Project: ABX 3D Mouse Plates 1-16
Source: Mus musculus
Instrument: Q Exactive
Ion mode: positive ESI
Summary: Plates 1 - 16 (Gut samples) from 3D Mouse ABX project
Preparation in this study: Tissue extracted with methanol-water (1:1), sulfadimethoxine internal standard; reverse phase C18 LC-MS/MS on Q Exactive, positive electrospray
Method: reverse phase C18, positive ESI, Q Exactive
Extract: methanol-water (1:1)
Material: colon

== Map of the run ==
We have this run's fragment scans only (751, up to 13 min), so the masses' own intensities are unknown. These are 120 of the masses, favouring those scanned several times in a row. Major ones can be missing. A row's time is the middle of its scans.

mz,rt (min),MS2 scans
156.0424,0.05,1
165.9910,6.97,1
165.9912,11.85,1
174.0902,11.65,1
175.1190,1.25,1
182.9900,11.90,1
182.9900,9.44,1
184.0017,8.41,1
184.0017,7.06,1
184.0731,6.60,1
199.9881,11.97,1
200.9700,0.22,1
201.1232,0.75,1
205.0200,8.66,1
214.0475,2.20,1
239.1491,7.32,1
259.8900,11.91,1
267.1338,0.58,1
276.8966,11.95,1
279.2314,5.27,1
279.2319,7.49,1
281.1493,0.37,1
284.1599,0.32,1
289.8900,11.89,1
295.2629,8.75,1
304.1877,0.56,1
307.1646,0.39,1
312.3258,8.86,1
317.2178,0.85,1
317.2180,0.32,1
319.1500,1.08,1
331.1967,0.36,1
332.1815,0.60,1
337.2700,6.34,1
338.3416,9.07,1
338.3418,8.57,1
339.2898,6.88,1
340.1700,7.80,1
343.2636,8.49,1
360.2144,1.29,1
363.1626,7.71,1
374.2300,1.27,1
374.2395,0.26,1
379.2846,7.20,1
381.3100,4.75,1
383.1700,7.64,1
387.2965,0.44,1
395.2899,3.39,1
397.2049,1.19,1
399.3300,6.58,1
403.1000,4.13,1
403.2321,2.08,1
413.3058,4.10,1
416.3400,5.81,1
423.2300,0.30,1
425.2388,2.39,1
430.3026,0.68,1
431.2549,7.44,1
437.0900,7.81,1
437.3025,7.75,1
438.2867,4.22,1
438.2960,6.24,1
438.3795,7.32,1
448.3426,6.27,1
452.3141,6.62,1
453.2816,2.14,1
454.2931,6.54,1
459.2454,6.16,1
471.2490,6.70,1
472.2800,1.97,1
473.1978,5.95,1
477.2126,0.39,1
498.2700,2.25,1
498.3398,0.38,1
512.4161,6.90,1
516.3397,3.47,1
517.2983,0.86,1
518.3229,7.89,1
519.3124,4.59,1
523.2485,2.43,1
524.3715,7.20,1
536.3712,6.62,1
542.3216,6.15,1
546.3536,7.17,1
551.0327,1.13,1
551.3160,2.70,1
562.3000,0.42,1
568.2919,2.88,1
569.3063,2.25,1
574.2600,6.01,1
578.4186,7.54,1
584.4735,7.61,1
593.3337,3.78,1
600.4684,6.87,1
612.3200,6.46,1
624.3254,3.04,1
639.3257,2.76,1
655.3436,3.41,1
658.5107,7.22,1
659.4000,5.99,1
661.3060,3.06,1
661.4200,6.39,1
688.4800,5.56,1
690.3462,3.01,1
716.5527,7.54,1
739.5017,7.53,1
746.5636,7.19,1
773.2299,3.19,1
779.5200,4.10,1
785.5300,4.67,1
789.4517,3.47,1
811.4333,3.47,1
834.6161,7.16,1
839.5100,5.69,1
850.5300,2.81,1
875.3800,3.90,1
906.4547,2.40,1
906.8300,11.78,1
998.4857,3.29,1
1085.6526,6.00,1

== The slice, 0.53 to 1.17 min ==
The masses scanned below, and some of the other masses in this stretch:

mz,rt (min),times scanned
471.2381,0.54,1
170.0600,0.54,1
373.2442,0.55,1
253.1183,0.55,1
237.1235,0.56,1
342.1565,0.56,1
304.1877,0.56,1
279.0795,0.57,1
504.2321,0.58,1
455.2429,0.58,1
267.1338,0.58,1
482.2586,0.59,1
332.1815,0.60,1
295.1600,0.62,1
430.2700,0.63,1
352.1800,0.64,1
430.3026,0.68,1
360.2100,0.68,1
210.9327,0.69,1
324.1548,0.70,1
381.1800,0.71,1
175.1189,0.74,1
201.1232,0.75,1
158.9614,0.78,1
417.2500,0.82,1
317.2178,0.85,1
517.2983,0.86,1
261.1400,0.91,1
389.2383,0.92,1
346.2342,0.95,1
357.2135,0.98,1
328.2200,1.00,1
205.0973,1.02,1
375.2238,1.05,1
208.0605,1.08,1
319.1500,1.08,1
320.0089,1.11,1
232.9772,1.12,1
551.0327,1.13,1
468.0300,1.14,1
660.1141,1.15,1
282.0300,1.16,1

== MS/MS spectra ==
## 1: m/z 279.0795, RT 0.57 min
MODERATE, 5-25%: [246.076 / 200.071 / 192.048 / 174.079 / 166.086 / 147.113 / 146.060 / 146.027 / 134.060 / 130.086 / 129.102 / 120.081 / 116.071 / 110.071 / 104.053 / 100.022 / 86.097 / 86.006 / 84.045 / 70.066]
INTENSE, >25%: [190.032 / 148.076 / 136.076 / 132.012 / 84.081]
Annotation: [M+H]+ of C13H14N2O3S; best candidate, uncertain: O=C(O)C1CSC(Cc2c[nH]c3ccc(O)cc23)N1. (p = 0.66).
Assigned peaks:
  70.066 = C4H8N+
  84.045 = C4H6NO+
  84.081 = C5H10N+
  86.006 = C3H4NS+
  100.022 = C4H6NS+
  104.053 = C4H10NS+
  116.071 = C5H10NO2+
  120.081 = C8H10N+
  132.012 = C4H6NO2S+
  134.060 = C8H8NO+
  136.076 = C8H10NO+
  146.027 = C5H8NO2S+
  146.060 = C9H8NO+
  148.076 = C9H10NO+
  166.086 = C9H12NO2+
  190.032 = C10H8NOS+ loss of C3H7NO2
  192.048 = C10H10NOS+ loss of C3H5NO2
  200.071 = C12H10NO2+ loss of CH5NOS
Ranked candidates for C13H14N2O3S [M+H]+:
  O=C(O)C1CSC(Cc2c[nH]c3ccc(O)cc23)N1 (66%)
  something else (34%)

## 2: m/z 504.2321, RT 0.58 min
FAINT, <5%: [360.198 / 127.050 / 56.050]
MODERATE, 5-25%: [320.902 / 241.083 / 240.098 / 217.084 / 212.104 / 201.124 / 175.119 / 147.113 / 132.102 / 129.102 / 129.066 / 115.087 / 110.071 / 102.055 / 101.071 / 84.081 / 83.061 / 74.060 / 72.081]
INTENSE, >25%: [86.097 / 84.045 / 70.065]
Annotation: Likely formula C20H33N5O10 ([M+H]+, ion C20H34N5O10+). This scan alone may not settle the call. (p = 0.83).
Assigned peaks:
  56.050 = C3H6N+
  70.065 = C4H8N+
  72.081 = C4H10N+
  74.060 = C3H8NO+
  83.061 = C4H7N2+
  84.045 = C4H6NO+
  84.081 = C5H10N+
  86.097 = C5H12N+
  101.071 = C4H9N2O+
  102.055 = C4H8NO2+
  110.071 = C5H8N3+
  115.087 = C5H11N2O+
  127.050 = C5H7N2O2+
  129.066 = C5H9N2O2+
  129.102 = C6H13N2O+
  132.102 = C6H14NO2+
  147.113 = C6H15N2O2+
  175.119 = C6H15N4O2+
  201.124 = C9H17N2O3+
  240.098 = C10H14N3O4+
  360.198 = C12H30N3O9+

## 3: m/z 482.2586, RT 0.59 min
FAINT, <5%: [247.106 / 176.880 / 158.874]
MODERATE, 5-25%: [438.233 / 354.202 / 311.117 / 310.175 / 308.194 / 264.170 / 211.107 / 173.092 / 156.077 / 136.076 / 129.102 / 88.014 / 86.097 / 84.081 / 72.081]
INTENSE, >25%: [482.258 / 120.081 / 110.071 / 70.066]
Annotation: Tentative composition C20H37N5NaO7+. (p = 0.75).
Assigned peaks:
  70.066 = C4H8N+
  72.081 = C4H10N+
  84.081 = C5H10N+
  86.097 = C5H12N+
  110.071 = C5H8N3+
  120.081 = C8H10N+
  129.102 = C6H13N2O+
  136.076 = C8H10NO+
  156.077 = C6H10N3O2+
  173.092 = C7H13N2O3+
  247.106 = C11H16N2NaO3+
  310.175 = C13H25N3NaO4+
  438.233 = C18H33N5NaO6+ loss of C2H4O
  482.258 = C20H37N5NaO7+ precursor

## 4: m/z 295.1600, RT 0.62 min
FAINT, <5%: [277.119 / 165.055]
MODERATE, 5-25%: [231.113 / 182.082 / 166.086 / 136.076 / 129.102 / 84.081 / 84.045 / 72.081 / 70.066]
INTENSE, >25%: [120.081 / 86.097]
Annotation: Small ions: 136.076 C8H10NO+, 120.081 C8H10N+, 86.097 C5H12N+, 84.081 C5H10N+, 84.045 C4H6NO+, 72.081 C4H10N+, 70.066 C4H8N+. Commonly read as 120.081 (phenylalanine immonium), 86.097 (leucine or isoleucine immonium), though other structures fit. Formula: undetermined. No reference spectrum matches.

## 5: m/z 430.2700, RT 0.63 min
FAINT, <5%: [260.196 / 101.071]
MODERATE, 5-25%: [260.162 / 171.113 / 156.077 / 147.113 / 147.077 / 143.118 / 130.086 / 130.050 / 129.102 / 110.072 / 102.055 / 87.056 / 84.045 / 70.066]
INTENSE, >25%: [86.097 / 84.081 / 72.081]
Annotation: Formula candidates: C24H36N3O4+, score 0.60. Top candidate: [M+H]+ of C24H35N3O4. Assuming C24H36N3O4+: fragments: 260.196 C12H26N3O3+, 260.162 C11H22N3O4+, 171.113 C8H15N2O2+, 156.077 C6H10N3O2+, 147.113 C6H15N2O2+, 147.077 C5H11N2O3+, 143.118 C7H15N2O+, 130.086 C6H12NO2+, 130.050 C5H8NO3+, 129.102 C6H13N2O+, 110.072 C5H8N3+, 102.055 C4H8NO2+, 101.071 C4H9N2O+, 87.056 C3H7N2O+, 86.097 C5H12N+, 84.081 C5H10N+, 84.045 C4H6NO+, 72.081 C4H10N+, 70.066 C4H8N+. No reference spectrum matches.

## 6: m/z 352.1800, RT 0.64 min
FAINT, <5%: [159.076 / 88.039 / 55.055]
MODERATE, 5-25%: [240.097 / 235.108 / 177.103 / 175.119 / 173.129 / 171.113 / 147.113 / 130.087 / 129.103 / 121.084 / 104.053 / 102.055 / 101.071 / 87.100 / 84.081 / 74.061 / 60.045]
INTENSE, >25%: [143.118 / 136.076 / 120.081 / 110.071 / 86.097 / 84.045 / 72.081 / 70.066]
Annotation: Small ions: 173.129 C8H17N2O2+, 147.113 C6H15N2O2+, 143.118 C7H15N2O+, 136.076 C8H10NO+, 130.087 C6H12NO2+, 129.103 C6H13N2O+, 120.081 C8H10N+, 110.071 C5H8N3+, 102.055 C4H8NO2+, 101.071 C4H9N2O+, 86.097 C5H12N+, 84.081 C5H10N+, 84.045 C4H6NO+, 74.061 C3H8NO+, 72.081 C4H10N+, 70.066 C4H8N+, 60.045 C2H6NO+. Commonly read as 136.076 (tyrosine immonium), 120.081 (phenylalanine immonium), 110.071 (histidine immonium), though other structures fit. Formula: undetermined. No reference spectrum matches.

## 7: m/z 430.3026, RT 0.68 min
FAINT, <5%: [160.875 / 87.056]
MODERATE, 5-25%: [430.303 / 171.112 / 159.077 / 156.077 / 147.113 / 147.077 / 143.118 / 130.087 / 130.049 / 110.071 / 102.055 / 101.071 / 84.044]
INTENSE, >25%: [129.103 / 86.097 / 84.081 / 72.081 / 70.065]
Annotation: Tentatively CCC(C)C(N)C(=O)NC(C(=O)NC(C)C(=O)NC(CCCCN)C(=O)O)C(C)C or a related isomer (C20H39N5O5, [M+H]+). (p = 0.52). Likely class: Polypeptides.
Assigned peaks:
  70.065 = C4H8N+
  72.081 = C4H10N+
  84.044 = C4H6NO+
  84.081 = C5H10N+
  86.097 = C5H12N+
  87.056 = C3H7N2O+
  101.071 = C4H9N2O+
  102.055 = C4H8NO2+
  110.071 = C5H8N3+
  129.103 = C6H13N2O+
  130.049 = C5H8NO3+
  130.087 = C6H12NO2+
  143.118 = C7H15N2O+
  147.077 = C5H11N2O3+
  147.113 = C6H15N2O2+
  156.077 = C6H10N3O2+
  159.077 = C6H11N2O3+
  430.303 = C20H40N5O5+ precursor

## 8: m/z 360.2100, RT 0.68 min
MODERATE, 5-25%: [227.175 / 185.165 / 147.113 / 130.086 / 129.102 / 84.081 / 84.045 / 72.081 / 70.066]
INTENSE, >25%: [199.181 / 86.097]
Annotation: Small ions: 147.113 C6H15N2O2+, 130.086 C6H12NO2+, 129.102 C6H13N2O+, 86.097 C5H12N+, 84.081 C5H10N+, 84.045 C4H6NO+, 72.081 C4H10N+, 70.066 C4H8N+. Commonly read as 86.097 (leucine or isoleucine immonium), though other structures fit. Formula candidates: C20H30N3OS+, score 0.17. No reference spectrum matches.

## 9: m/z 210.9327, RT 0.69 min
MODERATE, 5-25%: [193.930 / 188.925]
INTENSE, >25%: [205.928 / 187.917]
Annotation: Likely inorganic or metal-containing ion. (p = 0.80)

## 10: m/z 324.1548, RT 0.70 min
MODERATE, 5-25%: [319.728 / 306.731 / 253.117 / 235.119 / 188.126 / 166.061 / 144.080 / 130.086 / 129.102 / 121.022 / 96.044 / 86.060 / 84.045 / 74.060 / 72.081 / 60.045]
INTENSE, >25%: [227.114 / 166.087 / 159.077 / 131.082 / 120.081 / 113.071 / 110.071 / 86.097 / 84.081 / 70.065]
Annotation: Likely Ala-Ser-Phe, CC(N)C(=O)NC(CO)C(=O)NC(Cc1ccccc1)C(=O)O or a close isomer (C15H21N3O5, [M+H]+). (p = 0.74). Likely class: Polypeptides.
Assigned peaks:
  60.045 = C2H6NO+
  70.065 = C4H8N+
  72.081 = C4H10N+
  74.060 = C3H8NO+
  84.045 = C4H6NO+
  84.081 = C5H10N+
  86.060 = C4H8NO+
  86.097 = C5H12N+
  96.044 = C5H6NO+
  110.071 = C5H8N3+
  113.071 = C5H9N2O+
  120.081 = C8H10N+
  129.102 = C6H13N2O+
  130.086 = C6H12NO2+
  131.082 = C5H11N2O2+
  144.080 = C10H10N+
  159.077 = C6H11N2O3+
  166.061 = C7H8N3O2+
  166.087 = C9H12NO2+

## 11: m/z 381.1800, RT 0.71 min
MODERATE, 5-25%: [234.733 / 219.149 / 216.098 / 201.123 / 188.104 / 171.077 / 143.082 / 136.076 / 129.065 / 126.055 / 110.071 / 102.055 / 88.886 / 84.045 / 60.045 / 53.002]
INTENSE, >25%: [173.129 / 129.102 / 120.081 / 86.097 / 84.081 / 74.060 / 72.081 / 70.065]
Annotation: Tentative composition C14H29N4O6S+. Another ion of the same compound would help confirm this. (p = 0.88).
Assigned peaks:
  53.002 = C3HO+
  60.045 = C2H6NO+
  70.065 = C4H8N+
  72.081 = C4H10N+
  74.060 = C3H8NO+
  84.045 = C4H6NO+
  84.081 = C5H10N+
  86.097 = C5H12N+
  102.055 = C4H8NO2+
  110.071 = C5H8N3+
  120.081 = C8H10N+
  126.055 = C6H8NO2+
  129.065 = C5H9N2O2+
  129.102 = C6H13N2O+
  136.076 = C8H10NO+
  143.082 = C6H11N2O2+
  171.077 = C7H11N2O3+
  173.129 = C8H17N2O2+
  188.104 = C7H14N3O3+
  201.123 = C9H17N2O3+
  216.098 = C8H14N3O4+
  219.149 = C13H19N2O+

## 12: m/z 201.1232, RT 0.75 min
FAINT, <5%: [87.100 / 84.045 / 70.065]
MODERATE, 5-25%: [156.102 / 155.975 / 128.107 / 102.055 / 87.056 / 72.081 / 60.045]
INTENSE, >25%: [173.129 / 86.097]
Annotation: Likely formula C9H16N2O3 ([M+H]+, ion C9H17N2O3+). (p = 0.87). Likely class: Carboxylic acids and derivatives.
Assigned peaks:
  60.045 = C2H6NO+
  70.065 = C4H8N+
  72.081 = C4H10N+
  84.045 = C4H6NO+
  86.097 = C5H12N+
  87.056 = C3H7N2O+
  102.055 = C4H8NO2+ loss of C5H9NO
  128.107 = C7H14NO+ loss of C2H3NO2
  156.102 = C8H14NO2+ loss of CH3NO
  173.129 = C8H17N2O2+ loss of CO
Ranked candidates for C9H16N2O3 [M+H]+:
  Cyclo-(Ile-Ser), CCC(C)C1NC(=O)C(CO)NC1=O (29%)
  CC(C)CC1N=C(O)C(CO)N=C1O (19%)
  something else (52%)

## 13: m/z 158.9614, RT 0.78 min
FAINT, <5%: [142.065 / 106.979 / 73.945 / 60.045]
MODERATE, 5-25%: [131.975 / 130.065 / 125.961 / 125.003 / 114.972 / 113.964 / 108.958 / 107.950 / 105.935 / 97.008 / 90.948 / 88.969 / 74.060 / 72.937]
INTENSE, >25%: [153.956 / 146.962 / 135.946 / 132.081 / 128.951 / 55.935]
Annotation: Likely salt cluster ion. (p = 0.80)

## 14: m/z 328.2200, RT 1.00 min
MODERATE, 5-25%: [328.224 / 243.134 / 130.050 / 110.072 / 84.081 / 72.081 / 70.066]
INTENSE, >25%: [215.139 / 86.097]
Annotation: Small ions: 110.072 C5H8N3+, 86.097 C5H12N+, 84.081 C5H10N+, 72.081 C4H10N+, 70.066 C4H8N+. Commonly read as 86.097 (leucine or isoleucine immonium), though other structures fit. Formula: undetermined. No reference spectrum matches.

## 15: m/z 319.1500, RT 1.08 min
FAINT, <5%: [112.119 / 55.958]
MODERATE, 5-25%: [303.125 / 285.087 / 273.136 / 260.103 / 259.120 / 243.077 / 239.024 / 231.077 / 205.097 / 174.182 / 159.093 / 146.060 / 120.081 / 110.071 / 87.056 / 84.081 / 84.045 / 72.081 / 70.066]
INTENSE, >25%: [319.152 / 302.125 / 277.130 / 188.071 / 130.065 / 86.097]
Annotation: Tentative composition C14H19N6O3+. This scan alone may not settle the call. (p = 0.60).
Assigned peaks:
  70.066 = C4H8N+
  72.081 = C4H10N+
  84.045 = C4H6NO+
  84.081 = C5H10N+
  86.097 = C5H12N+
  87.056 = C3H7N2O+
  110.071 = C5H8N3+
  120.081 = C8H10N+
  130.065 = C9H8N+
  146.060 = C9H8NO+
  159.093 = C10H11N2+
  188.071 = C11H10NO2+
  205.097 = C11H13N2O2+
  231.077 = C12H11N2O3+ loss of C2H8N4
  259.120 = C13H15N4O2+ loss of CH4N2O
  260.103 = C13H14N3O3+ loss of CH5N3
  277.130 = C13H17N4O3+ loss of CH2N2
  302.125 = C14H16N5O3+ loss of NH3
  319.152 = C14H19N6O3+ precursor

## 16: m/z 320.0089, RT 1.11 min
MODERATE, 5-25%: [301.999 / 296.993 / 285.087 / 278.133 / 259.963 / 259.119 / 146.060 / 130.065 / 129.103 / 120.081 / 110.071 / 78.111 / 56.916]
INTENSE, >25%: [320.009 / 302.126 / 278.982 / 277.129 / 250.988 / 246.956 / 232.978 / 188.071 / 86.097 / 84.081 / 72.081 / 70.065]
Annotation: Precursor loses H2O to 301.999. Small ions: 110.071 C5H8N3+, 86.097 C5H12N+, 84.081 C5H10N+, 72.081 C4H10N+, 70.065 C4H8N+. Commonly read as 110.071 (histidine immonium), 86.097 (leucine or isoleucine immonium), 84.081 (lysine or pipecolate immonium), though other structures fit. Formula: undetermined. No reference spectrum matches.

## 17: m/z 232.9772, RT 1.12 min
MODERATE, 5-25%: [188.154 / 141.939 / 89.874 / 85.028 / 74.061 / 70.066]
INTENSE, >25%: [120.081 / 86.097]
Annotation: Formula: undetermined. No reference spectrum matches.

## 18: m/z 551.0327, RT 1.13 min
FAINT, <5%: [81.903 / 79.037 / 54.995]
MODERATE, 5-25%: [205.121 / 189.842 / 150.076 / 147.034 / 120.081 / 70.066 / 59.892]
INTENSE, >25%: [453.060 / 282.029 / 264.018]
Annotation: Small ions: 120.081 C8H10N+, 70.066 C4H8N+. Formula: undetermined. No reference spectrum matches.

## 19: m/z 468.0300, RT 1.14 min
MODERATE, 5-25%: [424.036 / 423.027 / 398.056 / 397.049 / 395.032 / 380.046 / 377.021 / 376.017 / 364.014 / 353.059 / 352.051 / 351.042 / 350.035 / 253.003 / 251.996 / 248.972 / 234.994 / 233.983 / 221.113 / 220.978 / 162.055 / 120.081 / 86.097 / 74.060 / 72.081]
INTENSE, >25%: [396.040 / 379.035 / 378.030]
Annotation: Small ions: 120.081 C8H10N+, 86.097 C5H12N+, 74.060 C3H8NO+, 72.081 C4H10N+. Commonly read as 120.081 (phenylalanine immonium), though other structures fit. Formula: undetermined. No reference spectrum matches.

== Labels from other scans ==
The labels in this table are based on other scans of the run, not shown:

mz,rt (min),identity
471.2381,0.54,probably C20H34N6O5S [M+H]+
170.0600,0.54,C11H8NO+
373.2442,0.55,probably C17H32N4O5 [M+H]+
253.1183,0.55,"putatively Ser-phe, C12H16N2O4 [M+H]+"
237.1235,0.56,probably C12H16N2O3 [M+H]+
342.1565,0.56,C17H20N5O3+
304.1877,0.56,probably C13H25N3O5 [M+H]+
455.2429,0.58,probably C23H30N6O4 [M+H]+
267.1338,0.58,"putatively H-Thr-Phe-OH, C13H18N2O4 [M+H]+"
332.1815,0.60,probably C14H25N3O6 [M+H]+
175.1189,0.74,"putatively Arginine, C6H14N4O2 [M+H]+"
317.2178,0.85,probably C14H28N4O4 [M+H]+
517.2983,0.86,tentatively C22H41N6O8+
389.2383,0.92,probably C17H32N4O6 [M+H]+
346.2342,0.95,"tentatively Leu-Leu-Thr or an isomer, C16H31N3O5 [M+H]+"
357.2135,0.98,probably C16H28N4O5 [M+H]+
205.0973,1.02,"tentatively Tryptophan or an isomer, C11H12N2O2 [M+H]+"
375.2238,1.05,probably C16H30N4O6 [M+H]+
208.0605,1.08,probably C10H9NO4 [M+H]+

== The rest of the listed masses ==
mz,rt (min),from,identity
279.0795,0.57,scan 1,"tentatively O=C(O)C1CSC(Cc2c[nH]c3ccc(O)cc23)N1, C13H14N2O3S [M+H]+"
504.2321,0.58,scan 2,probably C20H33N5O10 [M+H]+
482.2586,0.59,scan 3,tentatively C20H37N5NaO7+
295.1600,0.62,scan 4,unknown
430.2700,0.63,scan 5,unknown
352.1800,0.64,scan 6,unknown
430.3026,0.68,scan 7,"tentatively CCC(C)C(N)C(=O)NC(C(=O)NC(C)C(=O)NC(CCCCN)C(=O)O)C(C)C or an isomer, C20H39N5O5 [M+H]+"
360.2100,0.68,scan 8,unknown
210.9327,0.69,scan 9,probably an inorganic or metal-containing ion
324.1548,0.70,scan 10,"likely Ala-Ser-Phe or an isomer, C15H21N3O5 [M+H]+"
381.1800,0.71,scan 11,tentatively C14H29N4O6S+
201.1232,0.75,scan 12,probably C9H16N2O3 [M+H]+
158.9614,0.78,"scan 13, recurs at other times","probably a salt cluster ion (perhaps background, or a peak's tail)"
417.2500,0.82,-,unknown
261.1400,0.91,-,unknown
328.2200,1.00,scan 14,unknown
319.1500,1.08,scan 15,tentatively C14H19N6O3+
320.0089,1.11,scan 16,unknown
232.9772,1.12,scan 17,unknown
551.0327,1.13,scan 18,unknown
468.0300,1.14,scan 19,unknown
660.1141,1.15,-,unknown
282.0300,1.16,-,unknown